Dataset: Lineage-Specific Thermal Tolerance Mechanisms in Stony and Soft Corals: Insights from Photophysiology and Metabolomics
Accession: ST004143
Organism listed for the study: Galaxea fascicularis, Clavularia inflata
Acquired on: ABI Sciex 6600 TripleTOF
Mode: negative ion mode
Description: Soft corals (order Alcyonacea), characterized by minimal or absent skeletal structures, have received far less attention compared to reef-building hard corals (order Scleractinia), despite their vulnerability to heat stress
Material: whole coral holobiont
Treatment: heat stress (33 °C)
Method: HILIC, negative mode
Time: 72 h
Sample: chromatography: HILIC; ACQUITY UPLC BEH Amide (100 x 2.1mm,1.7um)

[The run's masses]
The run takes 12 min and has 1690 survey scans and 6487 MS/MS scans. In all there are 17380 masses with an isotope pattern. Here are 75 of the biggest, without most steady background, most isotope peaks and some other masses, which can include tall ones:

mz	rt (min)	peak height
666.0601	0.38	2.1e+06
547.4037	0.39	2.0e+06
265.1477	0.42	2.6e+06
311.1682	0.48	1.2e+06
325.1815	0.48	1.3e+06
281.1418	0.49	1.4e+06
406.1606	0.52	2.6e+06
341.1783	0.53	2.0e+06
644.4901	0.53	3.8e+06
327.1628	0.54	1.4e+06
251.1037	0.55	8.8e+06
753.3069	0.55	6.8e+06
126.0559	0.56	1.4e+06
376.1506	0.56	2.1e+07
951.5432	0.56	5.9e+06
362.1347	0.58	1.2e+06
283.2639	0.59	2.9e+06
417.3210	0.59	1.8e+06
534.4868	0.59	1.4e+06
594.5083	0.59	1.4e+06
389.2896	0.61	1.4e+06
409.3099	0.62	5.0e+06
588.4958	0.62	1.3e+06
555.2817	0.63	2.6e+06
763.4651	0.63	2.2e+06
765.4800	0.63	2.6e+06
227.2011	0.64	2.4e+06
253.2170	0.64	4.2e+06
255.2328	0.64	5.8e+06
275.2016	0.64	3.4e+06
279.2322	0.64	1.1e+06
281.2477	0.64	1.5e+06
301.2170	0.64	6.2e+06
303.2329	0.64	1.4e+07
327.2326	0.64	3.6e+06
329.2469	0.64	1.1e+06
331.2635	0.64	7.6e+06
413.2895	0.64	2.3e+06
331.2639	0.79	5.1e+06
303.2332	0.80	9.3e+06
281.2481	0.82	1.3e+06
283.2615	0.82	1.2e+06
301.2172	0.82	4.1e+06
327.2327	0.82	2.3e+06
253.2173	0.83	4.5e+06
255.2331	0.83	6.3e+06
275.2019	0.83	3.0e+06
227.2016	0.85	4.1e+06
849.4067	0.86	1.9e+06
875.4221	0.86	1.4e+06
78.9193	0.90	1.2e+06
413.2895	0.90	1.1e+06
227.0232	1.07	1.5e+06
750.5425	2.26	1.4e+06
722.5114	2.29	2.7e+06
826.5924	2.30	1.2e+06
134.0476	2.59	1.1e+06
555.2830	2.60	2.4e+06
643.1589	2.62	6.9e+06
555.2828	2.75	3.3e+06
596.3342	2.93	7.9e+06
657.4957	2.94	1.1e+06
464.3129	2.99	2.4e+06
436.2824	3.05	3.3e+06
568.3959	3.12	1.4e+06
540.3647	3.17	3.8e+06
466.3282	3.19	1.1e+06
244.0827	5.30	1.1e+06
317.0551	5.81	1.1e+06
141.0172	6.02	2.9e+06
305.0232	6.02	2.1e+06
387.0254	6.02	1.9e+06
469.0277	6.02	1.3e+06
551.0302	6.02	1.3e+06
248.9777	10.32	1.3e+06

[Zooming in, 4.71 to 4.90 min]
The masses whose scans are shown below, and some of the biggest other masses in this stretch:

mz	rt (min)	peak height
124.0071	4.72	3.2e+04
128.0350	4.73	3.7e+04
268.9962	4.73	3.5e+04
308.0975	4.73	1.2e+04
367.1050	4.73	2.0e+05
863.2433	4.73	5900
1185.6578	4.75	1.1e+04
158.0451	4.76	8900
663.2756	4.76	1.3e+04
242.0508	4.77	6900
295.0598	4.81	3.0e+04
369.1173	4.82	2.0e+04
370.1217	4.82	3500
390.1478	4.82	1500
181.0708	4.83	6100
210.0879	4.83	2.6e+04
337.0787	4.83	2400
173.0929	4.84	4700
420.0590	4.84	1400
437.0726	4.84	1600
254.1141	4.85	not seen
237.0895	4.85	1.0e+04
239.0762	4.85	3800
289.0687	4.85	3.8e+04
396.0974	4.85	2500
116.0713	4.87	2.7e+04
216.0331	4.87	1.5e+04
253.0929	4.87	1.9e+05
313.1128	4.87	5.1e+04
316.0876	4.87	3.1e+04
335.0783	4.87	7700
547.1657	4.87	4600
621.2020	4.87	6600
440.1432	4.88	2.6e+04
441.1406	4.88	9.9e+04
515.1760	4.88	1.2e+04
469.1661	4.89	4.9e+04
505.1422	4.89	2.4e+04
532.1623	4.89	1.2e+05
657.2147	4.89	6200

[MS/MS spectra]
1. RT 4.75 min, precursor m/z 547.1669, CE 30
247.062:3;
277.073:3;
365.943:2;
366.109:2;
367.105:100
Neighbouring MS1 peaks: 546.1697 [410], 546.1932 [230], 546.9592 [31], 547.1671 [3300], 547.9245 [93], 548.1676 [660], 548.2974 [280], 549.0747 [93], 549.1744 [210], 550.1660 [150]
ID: Losses from the precursor: C6H12O6 to 367.105. Ranked ion formulas (unconfirmed): C23H31O15-, score 0.36. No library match.

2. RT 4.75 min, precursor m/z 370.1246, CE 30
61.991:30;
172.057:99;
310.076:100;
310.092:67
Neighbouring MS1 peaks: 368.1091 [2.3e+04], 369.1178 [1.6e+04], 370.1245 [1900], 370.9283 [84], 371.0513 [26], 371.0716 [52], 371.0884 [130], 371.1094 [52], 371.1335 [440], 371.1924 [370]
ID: Best ion formula, uncertain: C17H21O9-. What was isolated is the M+1 isotope of that ion.

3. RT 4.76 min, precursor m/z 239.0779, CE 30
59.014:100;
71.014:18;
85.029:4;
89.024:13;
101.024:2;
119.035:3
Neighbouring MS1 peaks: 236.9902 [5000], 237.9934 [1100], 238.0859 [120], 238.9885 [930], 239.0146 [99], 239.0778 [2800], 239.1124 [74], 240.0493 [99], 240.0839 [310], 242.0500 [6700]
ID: Composition C8H15O8-; not identified further. Estimated probability 0.99.
Ranked candidates for C8H16O8 [M-H]-:
  2-(2,2-dihydroxyethoxy)-6-(hydroxymethyl)oxane-3,4,5-triol, OCC1OC(OCC(O)O)C(O)C(O)C1O 0.05
  glycero-galacto-Octulose, OCC(O)C1OC(O)(CO)C(O)C(O)C1O 0.05
  2-(1,2-dihydroxyethoxy)-6-(hydroxymethyl)oxane-3,4,5-triol, OCC(O)OC1OC(CO)C(O)C(O)C1O 0.05
  6-(1,2,3-trihydroxypropyl)oxane-2,3,4,5-tetrol, OCC(O)C(O)C1OC(O)C(O)C(O)C1O 0.04
  none of these 0.81

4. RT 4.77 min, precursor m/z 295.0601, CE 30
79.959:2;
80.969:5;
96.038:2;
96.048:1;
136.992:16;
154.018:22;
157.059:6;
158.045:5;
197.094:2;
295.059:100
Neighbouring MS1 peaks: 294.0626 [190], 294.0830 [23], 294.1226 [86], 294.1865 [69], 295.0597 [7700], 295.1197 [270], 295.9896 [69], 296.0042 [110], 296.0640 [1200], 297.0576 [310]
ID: Best ion formula, uncertain: C9H15N2O7S-. Estimated probability 0.50.

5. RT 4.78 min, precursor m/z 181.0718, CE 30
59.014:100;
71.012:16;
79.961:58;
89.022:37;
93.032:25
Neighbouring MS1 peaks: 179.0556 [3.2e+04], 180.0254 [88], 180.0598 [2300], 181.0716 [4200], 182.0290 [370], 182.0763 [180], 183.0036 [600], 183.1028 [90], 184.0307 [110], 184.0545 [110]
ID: [M-H]- of C6H14O6; a weak lead is Mannitol, OCC(O)C(O)C(O)C(O)CO or something close to it. Much of the strong signal is not assigned to this ion.

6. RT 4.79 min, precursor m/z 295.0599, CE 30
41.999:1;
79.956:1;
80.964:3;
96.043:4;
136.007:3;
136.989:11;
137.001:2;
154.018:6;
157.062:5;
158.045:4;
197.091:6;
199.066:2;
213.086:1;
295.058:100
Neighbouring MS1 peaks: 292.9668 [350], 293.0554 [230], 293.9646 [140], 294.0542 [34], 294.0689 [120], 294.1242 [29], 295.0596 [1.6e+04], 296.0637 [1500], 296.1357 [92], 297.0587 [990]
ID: Best ion formula, uncertain: C9H15N2O7S-. Estimated probability 0.50.

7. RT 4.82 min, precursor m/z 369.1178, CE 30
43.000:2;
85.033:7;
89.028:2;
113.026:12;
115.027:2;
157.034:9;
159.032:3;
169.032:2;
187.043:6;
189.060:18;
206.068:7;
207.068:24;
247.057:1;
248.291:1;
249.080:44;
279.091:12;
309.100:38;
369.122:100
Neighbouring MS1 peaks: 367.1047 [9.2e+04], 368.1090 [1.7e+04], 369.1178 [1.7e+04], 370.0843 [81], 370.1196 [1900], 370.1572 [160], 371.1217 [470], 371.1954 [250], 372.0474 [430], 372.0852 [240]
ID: Losses from the precursor: C2H4O2 to 309.100, C6H10O5 to 207.068. No formula scored well. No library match.

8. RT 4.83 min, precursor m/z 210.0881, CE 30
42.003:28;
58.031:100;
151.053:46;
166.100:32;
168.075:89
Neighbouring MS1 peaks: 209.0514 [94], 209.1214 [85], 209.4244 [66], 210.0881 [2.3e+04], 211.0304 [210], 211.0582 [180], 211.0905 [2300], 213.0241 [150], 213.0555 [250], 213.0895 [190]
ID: Composition C9H12N3O3-; not identified further. Estimated probability 1.00.

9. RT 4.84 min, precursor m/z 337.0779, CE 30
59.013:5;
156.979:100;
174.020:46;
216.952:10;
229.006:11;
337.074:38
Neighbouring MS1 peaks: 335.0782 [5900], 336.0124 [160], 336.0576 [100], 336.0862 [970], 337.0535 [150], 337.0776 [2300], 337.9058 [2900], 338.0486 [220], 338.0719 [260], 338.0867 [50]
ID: [M-H]- of C12H18O11; a weak lead is ascorbyl glucoside, O=C1OC(C(O)CO)C(O)=C1OC1OC(CO)C(O)C(O)C1O or something close to it. This scan alone may not settle the call. Estimated probability 0.58.

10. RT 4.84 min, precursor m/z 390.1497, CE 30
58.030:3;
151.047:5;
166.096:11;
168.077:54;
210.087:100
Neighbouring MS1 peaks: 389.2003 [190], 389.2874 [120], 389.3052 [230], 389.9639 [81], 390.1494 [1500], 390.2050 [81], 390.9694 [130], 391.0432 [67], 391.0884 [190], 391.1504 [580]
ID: Losses from the precursor: C6H12O6 to 210.087. Ranked ion formulas (unconfirmed): C15H24N3O9-, score 0.37. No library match.

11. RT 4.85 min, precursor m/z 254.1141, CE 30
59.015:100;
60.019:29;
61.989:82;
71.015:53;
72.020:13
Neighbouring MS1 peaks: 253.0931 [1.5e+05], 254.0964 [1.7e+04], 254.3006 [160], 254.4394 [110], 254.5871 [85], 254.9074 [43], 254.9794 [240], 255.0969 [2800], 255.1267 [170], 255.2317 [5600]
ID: Best ion formula, uncertain: C11H16N3O4-. Estimated probability 0.52.

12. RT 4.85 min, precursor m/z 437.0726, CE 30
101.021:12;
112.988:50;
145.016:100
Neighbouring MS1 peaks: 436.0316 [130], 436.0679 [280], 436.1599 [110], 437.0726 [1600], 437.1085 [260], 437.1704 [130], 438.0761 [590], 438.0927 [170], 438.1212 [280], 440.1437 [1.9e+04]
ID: C18H12F7N2O3-; most likely C18H13F7N2O3 as [M-H]-. No structure assigned. This scan alone may not settle the call. Estimated probability 0.77.
Ranked candidates for C18H13F7N2O3 [M-H]-:
  O=C(NN=Cc1ccc(F)cc1)c1cc(OCC(F)(F)F)ccc1OCC(F)(F)F 0.39
  none of these 0.61

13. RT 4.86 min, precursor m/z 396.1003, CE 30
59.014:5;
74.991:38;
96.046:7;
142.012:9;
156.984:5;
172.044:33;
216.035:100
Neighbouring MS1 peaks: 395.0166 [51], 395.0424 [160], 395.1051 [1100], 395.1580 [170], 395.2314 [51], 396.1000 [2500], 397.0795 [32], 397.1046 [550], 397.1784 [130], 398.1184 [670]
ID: Losses from the precursor: C6H12O6 to 216.035. Ranked ion formulas (unconfirmed): C14H22NO10S-, score 0.16. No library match.

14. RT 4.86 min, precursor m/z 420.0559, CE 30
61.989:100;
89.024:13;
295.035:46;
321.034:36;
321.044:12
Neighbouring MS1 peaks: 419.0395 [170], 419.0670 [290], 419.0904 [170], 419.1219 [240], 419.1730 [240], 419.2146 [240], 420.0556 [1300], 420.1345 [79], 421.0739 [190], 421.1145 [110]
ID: Low-mass fragments fit 89.024 C3H5O3-. Ranked ion formulas (unconfirmed): C10H20N3O11P2-, score 0.13; C18H19BrN3O4-, score 0.10. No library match.

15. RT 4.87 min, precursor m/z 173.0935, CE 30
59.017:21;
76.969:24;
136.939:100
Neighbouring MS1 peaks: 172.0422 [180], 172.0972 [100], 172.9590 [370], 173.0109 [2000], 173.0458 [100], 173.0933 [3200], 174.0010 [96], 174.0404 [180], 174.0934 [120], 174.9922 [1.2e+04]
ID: Best ion formula, uncertain: C7H13N2O3-. This scan alone may not settle the call. Much of the strong signal is not assigned to this ion.

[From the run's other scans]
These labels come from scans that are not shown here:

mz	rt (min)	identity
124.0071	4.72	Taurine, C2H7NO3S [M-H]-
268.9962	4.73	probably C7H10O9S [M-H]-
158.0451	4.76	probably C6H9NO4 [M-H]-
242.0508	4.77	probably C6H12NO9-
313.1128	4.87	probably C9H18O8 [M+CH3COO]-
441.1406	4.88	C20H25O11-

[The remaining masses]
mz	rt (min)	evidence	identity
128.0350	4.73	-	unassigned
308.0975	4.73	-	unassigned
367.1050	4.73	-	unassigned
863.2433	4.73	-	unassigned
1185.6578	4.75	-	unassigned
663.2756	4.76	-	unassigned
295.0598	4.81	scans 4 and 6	tentatively C9H15N2O7S-
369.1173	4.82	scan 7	unassigned
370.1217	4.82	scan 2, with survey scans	probably an isotope peak of 369.1173
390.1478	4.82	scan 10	unassigned
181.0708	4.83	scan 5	tentatively Mannitol or an isomer, C6H14O6 [M-H]- (the spectrum may be mixed)
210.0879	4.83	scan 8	C9H12N3O3-
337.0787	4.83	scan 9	tentatively ascorbyl glucoside or an isomer, C12H18O11 [M-H]-
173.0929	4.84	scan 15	tentatively C7H13N2O3- (the spectrum may be mixed)
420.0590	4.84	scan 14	unassigned
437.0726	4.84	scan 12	probably C18H13F7N2O3 [M-H]-
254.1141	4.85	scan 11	tentatively C11H16N3O4- (not in the survey scan, so doubtful)
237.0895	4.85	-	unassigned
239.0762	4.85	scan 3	C8H15O8-
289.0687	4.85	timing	probably [M+Cl]- of the molecule that gives 313.1128 (C9H18O8)
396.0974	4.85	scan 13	unassigned
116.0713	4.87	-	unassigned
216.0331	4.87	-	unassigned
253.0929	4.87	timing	probably [M-H]- of the molecule that gives 313.1128 (C9H18O8)
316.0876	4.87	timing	probably [M+NO3]- of the molecule that gives 313.1128 (C9H18O8)
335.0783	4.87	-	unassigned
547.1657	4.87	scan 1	unassigned
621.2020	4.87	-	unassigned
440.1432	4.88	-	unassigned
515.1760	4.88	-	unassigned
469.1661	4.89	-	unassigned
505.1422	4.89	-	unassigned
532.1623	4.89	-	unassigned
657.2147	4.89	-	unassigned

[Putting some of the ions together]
- At 4.87 min, 4 masses probably come from one molecule, C9H18O8: 313.1128 [M+CH3COO]-, 253.0929 [M-H]-, 289.0687 [M+Cl]- and 316.0876 [M+NO3]-.